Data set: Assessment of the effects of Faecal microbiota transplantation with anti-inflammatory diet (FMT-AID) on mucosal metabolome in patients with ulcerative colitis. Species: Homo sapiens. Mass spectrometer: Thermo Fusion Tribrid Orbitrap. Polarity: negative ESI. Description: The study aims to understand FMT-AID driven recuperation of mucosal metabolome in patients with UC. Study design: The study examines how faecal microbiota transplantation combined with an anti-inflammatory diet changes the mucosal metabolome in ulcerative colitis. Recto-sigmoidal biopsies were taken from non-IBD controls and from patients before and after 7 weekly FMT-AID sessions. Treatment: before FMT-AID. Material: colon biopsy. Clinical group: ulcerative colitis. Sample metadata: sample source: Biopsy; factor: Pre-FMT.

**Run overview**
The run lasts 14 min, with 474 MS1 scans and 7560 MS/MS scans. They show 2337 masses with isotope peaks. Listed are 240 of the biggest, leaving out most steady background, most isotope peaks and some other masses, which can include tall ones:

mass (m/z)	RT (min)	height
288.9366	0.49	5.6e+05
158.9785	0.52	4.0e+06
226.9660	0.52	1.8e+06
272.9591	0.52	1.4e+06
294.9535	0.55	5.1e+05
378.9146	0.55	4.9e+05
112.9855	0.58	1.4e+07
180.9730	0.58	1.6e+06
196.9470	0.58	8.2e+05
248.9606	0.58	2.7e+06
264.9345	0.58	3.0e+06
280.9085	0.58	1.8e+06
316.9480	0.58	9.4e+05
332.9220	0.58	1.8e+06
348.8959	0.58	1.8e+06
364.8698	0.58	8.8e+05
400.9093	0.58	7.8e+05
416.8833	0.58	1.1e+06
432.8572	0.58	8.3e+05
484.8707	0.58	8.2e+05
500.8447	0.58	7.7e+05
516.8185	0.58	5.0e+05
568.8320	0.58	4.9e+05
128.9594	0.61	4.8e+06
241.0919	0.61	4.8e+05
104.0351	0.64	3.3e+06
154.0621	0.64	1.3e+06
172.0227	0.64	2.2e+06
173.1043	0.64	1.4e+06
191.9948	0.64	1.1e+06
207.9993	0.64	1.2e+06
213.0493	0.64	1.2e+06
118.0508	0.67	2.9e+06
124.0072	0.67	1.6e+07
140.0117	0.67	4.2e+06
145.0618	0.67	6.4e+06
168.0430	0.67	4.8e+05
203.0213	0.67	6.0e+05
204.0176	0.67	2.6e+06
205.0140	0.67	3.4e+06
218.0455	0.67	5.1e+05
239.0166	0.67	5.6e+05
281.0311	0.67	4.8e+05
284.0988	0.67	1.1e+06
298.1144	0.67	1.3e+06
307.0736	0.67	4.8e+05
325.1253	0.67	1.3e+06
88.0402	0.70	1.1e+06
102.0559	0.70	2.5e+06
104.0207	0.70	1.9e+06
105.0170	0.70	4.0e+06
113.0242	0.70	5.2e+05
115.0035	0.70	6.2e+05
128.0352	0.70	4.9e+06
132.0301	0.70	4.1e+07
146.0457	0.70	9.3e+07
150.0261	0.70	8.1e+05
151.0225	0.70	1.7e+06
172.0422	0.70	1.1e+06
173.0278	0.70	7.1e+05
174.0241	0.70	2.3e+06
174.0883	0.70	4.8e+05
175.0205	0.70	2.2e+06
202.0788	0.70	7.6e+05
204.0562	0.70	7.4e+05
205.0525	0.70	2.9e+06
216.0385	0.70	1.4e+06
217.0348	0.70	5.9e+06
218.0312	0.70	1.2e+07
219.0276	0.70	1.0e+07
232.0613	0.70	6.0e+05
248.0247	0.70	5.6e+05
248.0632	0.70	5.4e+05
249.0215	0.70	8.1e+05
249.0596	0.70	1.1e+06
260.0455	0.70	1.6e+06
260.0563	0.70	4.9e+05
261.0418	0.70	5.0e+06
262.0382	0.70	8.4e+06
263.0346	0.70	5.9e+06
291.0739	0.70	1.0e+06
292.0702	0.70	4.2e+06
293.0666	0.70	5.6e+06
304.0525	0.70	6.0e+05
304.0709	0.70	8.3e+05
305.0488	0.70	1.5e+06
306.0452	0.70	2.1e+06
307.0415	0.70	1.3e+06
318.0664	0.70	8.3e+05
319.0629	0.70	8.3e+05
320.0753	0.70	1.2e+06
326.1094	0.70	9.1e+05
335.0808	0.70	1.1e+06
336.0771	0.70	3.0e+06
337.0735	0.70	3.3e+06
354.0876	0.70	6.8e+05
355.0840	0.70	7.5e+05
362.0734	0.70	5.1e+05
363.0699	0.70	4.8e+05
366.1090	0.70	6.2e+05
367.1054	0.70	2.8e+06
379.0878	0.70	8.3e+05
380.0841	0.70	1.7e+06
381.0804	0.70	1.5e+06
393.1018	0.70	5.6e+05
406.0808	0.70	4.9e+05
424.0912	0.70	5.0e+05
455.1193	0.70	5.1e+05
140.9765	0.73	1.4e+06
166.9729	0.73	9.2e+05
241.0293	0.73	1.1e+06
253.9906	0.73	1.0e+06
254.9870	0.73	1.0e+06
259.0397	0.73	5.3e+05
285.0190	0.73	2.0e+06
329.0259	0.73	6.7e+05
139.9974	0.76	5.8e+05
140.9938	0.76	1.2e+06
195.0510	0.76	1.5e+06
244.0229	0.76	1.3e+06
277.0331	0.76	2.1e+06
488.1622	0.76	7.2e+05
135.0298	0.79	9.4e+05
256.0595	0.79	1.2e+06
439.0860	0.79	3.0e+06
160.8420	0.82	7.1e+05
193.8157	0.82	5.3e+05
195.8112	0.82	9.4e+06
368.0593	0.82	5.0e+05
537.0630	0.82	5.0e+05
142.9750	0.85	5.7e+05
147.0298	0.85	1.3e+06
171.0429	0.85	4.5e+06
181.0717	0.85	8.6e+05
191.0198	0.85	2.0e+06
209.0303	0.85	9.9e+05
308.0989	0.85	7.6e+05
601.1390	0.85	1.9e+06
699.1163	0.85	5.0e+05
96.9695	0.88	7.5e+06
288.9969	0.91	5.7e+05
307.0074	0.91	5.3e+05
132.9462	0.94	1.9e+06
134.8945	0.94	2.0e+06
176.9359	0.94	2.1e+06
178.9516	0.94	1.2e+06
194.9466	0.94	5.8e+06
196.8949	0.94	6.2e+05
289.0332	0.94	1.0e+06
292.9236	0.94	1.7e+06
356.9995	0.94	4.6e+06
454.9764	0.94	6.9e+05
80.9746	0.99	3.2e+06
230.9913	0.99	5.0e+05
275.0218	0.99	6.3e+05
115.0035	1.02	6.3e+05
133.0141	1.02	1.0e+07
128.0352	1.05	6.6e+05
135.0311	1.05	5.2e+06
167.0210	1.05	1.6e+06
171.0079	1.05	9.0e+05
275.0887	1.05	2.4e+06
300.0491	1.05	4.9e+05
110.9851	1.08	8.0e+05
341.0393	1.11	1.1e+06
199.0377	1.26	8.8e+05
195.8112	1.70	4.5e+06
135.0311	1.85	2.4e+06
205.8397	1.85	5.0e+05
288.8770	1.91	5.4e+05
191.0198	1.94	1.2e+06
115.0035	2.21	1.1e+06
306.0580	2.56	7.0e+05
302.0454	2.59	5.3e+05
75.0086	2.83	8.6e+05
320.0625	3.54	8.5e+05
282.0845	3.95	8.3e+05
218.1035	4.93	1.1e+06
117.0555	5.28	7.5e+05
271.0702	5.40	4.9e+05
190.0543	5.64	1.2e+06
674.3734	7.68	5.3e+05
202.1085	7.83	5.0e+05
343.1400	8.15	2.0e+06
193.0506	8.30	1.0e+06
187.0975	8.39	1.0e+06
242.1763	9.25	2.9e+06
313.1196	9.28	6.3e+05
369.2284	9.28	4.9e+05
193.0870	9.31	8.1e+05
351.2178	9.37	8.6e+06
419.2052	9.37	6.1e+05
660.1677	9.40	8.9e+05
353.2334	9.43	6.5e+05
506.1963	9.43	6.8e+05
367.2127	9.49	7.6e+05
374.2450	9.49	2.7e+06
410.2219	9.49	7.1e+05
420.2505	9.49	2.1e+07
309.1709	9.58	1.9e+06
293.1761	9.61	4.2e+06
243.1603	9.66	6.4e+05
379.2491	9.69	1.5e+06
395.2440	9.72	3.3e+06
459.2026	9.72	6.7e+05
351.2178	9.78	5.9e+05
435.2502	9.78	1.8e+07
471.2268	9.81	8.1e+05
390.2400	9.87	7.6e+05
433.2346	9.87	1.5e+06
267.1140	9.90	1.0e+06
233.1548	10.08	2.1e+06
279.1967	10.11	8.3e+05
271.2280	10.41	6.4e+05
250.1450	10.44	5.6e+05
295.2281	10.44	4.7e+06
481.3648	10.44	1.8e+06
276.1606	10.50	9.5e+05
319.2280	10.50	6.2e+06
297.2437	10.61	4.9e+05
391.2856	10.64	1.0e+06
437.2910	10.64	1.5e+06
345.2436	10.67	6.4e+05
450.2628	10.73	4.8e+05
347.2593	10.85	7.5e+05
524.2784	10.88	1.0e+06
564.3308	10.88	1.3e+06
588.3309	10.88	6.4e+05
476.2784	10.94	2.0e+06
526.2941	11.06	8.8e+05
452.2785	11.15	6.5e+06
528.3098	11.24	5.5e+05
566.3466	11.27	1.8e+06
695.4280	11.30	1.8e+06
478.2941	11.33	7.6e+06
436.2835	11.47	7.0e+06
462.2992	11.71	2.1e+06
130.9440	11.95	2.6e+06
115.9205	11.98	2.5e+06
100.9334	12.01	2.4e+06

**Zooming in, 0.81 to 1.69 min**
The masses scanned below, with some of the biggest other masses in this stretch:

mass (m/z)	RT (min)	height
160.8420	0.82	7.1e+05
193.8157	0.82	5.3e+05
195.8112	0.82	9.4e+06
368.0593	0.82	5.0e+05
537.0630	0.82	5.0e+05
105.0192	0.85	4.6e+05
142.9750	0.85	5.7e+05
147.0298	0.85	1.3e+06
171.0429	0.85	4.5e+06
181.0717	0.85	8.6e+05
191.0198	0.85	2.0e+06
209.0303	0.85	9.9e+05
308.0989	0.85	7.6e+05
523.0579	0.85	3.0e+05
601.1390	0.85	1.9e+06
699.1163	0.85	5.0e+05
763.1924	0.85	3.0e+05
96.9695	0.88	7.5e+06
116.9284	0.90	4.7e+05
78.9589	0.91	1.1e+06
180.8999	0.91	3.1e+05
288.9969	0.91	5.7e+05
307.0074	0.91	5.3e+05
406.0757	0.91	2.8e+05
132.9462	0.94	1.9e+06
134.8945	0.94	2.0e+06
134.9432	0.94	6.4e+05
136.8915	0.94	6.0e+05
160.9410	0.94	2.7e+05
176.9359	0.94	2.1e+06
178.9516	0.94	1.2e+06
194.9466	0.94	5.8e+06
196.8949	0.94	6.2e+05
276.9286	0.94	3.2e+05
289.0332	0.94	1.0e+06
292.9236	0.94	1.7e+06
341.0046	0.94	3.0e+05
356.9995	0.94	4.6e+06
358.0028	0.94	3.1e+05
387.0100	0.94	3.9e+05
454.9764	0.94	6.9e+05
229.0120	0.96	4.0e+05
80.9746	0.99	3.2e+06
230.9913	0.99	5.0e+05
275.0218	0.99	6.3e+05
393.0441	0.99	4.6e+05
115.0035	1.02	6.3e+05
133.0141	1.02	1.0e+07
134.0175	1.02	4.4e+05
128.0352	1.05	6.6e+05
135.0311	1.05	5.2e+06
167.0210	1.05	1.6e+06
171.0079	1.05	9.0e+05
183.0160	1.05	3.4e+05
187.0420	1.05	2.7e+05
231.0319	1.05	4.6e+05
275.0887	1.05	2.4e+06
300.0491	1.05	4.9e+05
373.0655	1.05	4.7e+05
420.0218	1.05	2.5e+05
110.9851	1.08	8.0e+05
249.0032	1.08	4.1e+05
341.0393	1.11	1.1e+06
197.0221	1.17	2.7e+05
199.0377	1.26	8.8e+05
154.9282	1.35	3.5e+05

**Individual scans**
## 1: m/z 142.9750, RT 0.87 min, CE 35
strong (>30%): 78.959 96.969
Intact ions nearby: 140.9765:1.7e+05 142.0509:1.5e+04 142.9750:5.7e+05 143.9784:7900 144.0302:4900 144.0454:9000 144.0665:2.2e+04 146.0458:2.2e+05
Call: Tentative composition CH4O6P-. Estimated probability 0.87.
Assigned peaks:
- 78.959: O3P- (CH2O2 + H2O lost)
- 96.969: H2O4P- (CH2O2 lost)

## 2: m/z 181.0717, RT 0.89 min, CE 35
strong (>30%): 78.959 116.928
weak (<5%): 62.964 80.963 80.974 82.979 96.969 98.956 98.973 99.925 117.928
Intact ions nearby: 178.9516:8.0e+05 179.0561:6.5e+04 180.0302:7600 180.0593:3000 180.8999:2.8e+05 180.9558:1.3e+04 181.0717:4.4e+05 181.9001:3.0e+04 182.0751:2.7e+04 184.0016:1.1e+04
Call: Tentative composition C6H13O6-. Much of the strong signal is not assigned to this ion.

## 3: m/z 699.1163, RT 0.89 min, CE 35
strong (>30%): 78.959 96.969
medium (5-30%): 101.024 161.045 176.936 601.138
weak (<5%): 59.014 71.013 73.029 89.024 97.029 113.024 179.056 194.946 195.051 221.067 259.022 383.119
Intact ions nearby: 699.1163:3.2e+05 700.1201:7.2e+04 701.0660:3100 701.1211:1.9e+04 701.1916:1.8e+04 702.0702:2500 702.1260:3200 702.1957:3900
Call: Neutral losses: H3PO4 to 601.138.

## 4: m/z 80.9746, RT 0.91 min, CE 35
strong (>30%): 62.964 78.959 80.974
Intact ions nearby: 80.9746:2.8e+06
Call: Ion formula H2O3P-; adduct and structure open. May be an in-source fragment.

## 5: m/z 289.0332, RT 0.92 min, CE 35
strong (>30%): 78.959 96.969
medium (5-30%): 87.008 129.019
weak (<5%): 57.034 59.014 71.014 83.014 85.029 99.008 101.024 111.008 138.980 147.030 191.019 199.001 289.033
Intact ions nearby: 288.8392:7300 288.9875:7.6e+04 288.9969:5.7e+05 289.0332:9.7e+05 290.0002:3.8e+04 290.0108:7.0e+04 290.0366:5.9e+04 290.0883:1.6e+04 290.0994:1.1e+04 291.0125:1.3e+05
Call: [M-H]- of C7H15O10P; best candidate, uncertain: Sedoheptulose 7-phosphate, O=C(CO)C(O)C(O)C(O)C(O)COP(=O)(O)O. Estimated probability 0.56.
Structure candidates for C7H15O10P [M-H]-, most likely first:
- Sedoheptulose 7-phosphate, O=C(CO)C(O)C(O)C(O)C(O)COP(=O)(O)O, p=56%
- O=P(O)(O)OCC1OC(O)(CO)C(O)C(O)C1O, p=5%
- other, p=39%
Assigned peaks:
- 78.959: O3P-
- 87.008: C3H3O3-
- 96.969: H2O4P-
- 129.019: C5H5O4-
- 147.030: C5H7O5-
- 289.033: precursor

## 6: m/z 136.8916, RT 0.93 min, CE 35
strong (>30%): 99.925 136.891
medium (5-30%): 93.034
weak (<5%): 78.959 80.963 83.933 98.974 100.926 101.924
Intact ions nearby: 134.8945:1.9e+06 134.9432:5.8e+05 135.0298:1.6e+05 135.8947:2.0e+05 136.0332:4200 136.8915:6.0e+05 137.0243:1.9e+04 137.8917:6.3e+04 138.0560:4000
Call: Reads as inorganic or metal-containing ion. Estimated probability 0.80.

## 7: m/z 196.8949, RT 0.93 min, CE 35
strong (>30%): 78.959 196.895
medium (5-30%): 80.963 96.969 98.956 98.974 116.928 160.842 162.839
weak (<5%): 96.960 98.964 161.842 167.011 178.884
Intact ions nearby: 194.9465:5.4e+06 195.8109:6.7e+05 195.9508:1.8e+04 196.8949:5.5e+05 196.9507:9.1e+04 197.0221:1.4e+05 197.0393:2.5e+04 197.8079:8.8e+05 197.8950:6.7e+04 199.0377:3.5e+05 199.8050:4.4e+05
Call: Reads as inorganic or metal-containing ion. Estimated probability 0.80.

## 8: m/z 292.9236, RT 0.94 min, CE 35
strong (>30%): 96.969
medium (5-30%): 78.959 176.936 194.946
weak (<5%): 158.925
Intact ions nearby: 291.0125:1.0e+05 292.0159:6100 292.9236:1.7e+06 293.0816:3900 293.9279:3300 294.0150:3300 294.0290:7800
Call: Reads as inorganic or metal-containing ion. Estimated probability 0.80.

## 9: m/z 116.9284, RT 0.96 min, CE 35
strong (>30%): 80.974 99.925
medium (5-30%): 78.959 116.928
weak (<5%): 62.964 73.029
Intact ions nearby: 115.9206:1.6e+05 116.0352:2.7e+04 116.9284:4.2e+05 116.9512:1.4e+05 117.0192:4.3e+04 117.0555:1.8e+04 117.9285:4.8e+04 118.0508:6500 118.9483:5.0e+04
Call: Reads as inorganic or metal-containing ion. Estimated probability 0.80.

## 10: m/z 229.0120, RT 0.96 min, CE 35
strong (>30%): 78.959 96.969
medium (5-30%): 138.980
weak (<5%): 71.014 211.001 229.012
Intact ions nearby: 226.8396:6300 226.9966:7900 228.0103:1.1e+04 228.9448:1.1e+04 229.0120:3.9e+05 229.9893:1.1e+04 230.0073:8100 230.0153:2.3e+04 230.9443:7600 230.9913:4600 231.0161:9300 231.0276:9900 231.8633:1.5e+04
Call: [M-H]- of C5H11O8P; best candidate, uncertain: Ribose-5-phosphate, O=CC(O)C(O)C(O)COP(=O)(O)O. Estimated probability 0.59.
Structure candidates for C5H11O8P [M-H]-, most likely first:
- Ribose-5-phosphate, O=CC(O)C(O)C(O)COP(=O)(O)O, p=59%
- Ribose 5-phosphate, O=P(O)(O)OCC1OC(O)C(O)C1O, p=8%
- other, p=33%
Assigned peaks:
- 78.959: O3P-
- 96.969: H2O4P-
- 138.980: C2H4O5P- (C3H6O3 lost)
- 229.012: precursor

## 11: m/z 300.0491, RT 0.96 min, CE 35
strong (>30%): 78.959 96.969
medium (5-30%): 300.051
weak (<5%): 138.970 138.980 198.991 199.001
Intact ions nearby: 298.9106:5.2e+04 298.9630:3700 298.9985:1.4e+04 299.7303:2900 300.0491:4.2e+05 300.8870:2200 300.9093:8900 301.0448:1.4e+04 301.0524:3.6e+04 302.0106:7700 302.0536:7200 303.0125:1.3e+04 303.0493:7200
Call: [M-H]- of C8H16NO9P; best candidate, uncertain: N-Acetyl-D-Glucosamine 6-Phosphate, CC(=O)NC1C(O)OC(COP(=O)(O)O)C(O)C1O. Estimated probability 0.61.
Structure candidates for C8H16NO9P [M-H]-, most likely first:
- N-Acetyl-D-Glucosamine 6-Phosphate, CC(=O)NC1C(O)OC(COP(=O)(O)O)C(O)C1O, p=61%
- CC(=O)NC(C=O)C(O)C(O)C(O)COP(=O)(O)O, p=7%
- other, p=32%
Assigned peaks:
- 78.959: O3P-
- 96.969: H2O4P-
- 199.001: C4H8O7P-
- 300.051: precursor

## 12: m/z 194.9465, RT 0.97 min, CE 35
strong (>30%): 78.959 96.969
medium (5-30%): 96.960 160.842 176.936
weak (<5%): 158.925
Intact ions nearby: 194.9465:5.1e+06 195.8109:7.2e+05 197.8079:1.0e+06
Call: Reads as inorganic or metal-containing ion. Estimated probability 0.80.

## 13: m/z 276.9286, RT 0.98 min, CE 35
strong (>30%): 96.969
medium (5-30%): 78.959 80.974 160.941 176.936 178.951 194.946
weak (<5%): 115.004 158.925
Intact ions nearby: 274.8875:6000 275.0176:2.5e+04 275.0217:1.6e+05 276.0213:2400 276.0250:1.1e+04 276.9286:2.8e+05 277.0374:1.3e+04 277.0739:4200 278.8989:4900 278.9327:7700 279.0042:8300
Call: Reads as inorganic or metal-containing ion. Estimated probability 0.80.

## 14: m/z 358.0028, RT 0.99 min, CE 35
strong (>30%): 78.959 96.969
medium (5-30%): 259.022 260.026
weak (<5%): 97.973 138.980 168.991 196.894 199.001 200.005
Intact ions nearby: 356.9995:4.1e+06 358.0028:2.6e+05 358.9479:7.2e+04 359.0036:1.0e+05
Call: Ion formula C6H15O13P2-; adduct and structure open. What was isolated is the M+1 isotope of that ion. Estimated probability 0.97.

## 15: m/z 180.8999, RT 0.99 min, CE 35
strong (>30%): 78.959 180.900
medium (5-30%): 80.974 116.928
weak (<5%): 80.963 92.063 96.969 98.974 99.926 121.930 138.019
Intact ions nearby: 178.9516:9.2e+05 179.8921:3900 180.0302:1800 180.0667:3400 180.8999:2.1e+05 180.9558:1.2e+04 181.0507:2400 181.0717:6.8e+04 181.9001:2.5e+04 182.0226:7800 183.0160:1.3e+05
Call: Reads as inorganic or metal-containing ion. Estimated probability 0.80.

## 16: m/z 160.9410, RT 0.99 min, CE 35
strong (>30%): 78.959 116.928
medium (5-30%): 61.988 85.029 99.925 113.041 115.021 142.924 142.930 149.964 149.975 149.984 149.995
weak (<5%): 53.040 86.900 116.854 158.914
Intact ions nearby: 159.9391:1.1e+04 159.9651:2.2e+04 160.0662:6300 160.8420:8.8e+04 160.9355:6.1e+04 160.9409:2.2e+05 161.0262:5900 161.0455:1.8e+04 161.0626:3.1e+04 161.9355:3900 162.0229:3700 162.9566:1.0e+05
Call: Reads as inorganic or metal-containing ion. Estimated probability 0.80.

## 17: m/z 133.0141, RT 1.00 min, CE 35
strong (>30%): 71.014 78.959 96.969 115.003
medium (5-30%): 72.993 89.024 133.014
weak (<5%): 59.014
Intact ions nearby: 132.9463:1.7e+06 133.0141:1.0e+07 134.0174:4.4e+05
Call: Ion formula C4H5O5-; adduct and structure open. Much of the strong signal is not assigned to this ion.

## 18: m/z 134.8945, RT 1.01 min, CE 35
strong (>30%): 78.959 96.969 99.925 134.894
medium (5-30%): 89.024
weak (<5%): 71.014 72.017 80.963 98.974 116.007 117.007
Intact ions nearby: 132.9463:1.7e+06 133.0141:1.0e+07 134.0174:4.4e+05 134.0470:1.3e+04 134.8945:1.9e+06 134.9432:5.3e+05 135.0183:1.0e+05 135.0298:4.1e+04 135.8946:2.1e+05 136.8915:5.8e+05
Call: Reads as inorganic or metal-containing ion. Estimated probability 0.80.

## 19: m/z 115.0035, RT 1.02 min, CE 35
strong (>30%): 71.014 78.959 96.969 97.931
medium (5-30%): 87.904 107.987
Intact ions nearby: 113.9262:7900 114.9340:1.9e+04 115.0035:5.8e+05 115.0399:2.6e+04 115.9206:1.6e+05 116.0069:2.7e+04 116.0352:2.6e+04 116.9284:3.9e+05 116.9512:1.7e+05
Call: Comes out with scan 17, whose fragments include this mass, so it may be a piece formed before the scan. Without that clue: Tentative composition C4H3O4-. May be an in-source fragment. Much of the strong signal is not assigned to this ion.

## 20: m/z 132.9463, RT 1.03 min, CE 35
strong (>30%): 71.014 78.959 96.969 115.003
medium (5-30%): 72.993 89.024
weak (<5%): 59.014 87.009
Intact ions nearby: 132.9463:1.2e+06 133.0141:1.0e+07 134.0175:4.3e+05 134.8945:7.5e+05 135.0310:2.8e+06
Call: Reads as inorganic or metal-containing ion. Estimated probability 0.80. The spectrum may be mixed.

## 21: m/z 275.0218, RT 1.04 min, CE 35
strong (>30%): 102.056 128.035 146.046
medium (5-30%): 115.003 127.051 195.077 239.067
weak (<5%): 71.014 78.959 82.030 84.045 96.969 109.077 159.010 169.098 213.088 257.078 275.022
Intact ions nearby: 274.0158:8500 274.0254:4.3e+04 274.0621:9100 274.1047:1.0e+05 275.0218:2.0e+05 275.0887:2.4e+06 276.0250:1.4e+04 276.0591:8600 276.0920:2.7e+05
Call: Unknown. The spectrum may be mixed.

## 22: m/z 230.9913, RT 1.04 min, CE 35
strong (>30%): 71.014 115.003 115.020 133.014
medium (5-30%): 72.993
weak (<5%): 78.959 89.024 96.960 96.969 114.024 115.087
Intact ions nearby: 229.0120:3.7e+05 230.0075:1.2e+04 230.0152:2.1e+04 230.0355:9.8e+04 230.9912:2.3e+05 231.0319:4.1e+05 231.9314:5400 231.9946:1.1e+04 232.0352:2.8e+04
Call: C4H8O9P-; most likely C4H9O9P as [M-H]-. No structure assigned. Estimated probability 0.84. The spectrum may be mixed.
Assigned peaks:
- 71.014: C3H3O2-
- 72.993: C2HO3-
- 78.959: O3P-
- 115.003: C4H3O4-
- 133.014: C4H5O5- (H3PO4 lost)

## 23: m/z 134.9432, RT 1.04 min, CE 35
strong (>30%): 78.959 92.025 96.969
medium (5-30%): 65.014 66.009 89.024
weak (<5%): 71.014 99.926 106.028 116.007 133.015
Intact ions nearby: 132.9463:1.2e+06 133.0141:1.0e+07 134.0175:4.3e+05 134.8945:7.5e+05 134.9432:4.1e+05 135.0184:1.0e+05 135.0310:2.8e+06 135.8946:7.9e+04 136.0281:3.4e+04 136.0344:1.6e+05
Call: Not annotated. The spectrum may be mixed.

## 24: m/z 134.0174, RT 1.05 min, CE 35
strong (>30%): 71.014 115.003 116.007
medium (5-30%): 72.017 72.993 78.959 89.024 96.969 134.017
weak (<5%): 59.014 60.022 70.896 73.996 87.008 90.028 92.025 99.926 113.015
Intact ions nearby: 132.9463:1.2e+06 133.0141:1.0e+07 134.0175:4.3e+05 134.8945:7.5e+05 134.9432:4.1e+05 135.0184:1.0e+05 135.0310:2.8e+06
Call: C4H5O5-; most likely C4H6O5 as [M-H]-. No structure assigned. What was isolated is the M+1 isotope of that ion. Estimated probability 0.80.

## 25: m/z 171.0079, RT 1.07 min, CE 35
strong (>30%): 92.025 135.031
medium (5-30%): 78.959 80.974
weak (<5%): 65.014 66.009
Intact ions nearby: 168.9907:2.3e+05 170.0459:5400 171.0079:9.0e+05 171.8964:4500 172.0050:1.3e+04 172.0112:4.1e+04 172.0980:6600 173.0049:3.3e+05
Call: Ion formula C5H4ClN4O-; adduct and structure open. Estimated probability 0.99.
Assigned peaks:
- 65.014: C3HN2-
- 92.025: C4H2N3- (CH2ClNO lost)
- 135.031: C5H3N4O- (HCl lost)

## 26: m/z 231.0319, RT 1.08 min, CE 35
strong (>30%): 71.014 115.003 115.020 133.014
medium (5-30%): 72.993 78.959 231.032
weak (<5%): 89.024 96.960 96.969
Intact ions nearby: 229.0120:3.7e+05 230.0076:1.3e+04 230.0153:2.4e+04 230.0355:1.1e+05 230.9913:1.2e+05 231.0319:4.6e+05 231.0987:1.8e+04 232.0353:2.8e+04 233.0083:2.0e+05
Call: No annotation.

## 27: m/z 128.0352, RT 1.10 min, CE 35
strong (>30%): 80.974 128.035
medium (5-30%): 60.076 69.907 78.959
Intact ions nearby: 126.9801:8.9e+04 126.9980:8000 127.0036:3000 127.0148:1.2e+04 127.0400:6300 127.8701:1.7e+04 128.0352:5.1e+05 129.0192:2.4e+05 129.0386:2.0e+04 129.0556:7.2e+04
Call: Tentative composition C5H6NO3-. May be an in-source fragment.

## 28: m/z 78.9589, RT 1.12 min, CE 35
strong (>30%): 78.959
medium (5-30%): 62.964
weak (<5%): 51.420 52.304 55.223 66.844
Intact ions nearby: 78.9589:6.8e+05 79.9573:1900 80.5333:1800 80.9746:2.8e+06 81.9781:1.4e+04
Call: This mass peaks at the same time as that of scan 1, which has this ion among its fragments, so it may be a piece formed before the scan. From this scan alone: Ion formula O3P-; adduct and structure open. May be an in-source fragment.

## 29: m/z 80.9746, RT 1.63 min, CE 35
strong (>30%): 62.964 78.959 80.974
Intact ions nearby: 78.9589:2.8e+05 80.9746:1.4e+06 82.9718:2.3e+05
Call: Ion formula H2O3P-; adduct and structure open. May be an in-source fragment.

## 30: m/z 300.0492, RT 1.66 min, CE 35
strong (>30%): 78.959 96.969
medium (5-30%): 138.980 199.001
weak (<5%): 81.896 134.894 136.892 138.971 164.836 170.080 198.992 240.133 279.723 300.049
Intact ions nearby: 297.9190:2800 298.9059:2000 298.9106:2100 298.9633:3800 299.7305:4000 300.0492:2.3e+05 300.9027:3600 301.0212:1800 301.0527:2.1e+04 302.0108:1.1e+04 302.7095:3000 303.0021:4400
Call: [M-H]- of C8H16NO9P; best candidate, uncertain: N-Acetyl-D-Glucosamine 6-Phosphate, CC(=O)NC1C(O)OC(COP(=O)(O)O)C(O)C1O. Estimated probability 0.61.
Structure candidates for C8H16NO9P [M-H]-, most likely first:
- N-Acetyl-D-Glucosamine 6-Phosphate, CC(=O)NC1C(O)OC(COP(=O)(O)O)C(O)C1O, p=61%
- CC(=O)NC(C=O)C(O)C(O)C(O)COP(=O)(O)O, p=7%
- other, p=32%
Assigned peaks:
- 78.959: O3P-
- 96.969: H2O4P-
- 138.980: C2H4O5P-
- 199.001: C4H8O7P-
- 300.049: precursor

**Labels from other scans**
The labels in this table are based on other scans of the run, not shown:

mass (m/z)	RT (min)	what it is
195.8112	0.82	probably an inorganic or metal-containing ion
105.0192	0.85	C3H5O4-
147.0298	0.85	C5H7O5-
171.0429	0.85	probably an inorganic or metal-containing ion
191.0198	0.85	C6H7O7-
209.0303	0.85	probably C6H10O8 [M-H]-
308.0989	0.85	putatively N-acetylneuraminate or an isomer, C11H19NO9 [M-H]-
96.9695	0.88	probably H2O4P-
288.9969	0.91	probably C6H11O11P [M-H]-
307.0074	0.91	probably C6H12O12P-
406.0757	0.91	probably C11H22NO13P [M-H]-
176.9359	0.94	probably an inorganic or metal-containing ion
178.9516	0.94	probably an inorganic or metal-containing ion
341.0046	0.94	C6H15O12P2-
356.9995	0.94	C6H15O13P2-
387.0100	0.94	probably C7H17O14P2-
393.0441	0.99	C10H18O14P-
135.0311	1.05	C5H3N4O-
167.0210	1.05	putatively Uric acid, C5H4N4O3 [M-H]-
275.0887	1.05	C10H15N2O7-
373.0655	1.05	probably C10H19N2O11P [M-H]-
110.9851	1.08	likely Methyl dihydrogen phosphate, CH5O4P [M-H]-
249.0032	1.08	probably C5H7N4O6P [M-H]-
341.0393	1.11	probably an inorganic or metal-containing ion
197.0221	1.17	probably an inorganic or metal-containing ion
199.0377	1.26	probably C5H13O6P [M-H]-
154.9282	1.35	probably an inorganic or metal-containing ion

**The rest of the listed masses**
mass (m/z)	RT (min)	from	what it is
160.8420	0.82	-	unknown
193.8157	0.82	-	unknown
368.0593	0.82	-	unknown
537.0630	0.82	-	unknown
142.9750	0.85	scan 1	tentatively CH4O6P-
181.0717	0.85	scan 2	tentatively C6H13O6- (the spectrum may be mixed)
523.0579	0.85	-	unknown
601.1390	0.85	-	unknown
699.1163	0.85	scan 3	unknown
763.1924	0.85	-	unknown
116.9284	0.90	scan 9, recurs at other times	probably an inorganic or metal-containing ion (perhaps background, or a peak's tail)
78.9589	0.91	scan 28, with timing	O3P-, probably an in-source fragment of the molecule that gives 142.9750 (tentatively CH4O6P-)
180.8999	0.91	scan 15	probably an inorganic or metal-containing ion
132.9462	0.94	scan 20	probably an inorganic or metal-containing ion
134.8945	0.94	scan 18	probably an inorganic or metal-containing ion
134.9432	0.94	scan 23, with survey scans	probably an isotope peak of 132.9462
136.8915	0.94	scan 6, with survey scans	probably an isotope peak of 134.8945
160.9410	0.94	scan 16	probably an inorganic or metal-containing ion
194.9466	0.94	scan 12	probably an inorganic or metal-containing ion
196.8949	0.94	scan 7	probably an inorganic or metal-containing ion
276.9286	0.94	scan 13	probably an inorganic or metal-containing ion
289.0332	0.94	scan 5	tentatively Sedoheptulose 7-phosphate, C7H15O10P [M-H]-
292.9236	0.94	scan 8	probably an inorganic or metal-containing ion
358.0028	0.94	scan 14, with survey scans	probably an isotope peak of 356.9995
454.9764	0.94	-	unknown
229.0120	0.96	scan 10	tentatively Ribose-5-phosphate, C5H11O8P [M-H]-
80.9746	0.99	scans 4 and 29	probably H2O3P-
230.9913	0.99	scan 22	probably C4H9O9P [M-H]- (the spectrum may be mixed)
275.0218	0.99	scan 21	unknown
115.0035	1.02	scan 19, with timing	C4H3O4-, probably an in-source fragment of the molecule that gives 133.0141 (C4H5O5-)
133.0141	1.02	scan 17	probably C4H5O5- (the spectrum may be mixed)
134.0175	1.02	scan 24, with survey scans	probably an isotope peak of 133.0141
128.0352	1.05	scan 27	tentatively C5H6NO3-
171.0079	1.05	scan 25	C5H4ClN4O-
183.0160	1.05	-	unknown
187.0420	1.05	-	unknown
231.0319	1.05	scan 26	unknown
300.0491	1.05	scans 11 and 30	tentatively N-Acetyl-D-Glucosamine 6-Phosphate, C8H16NO9P [M-H]-
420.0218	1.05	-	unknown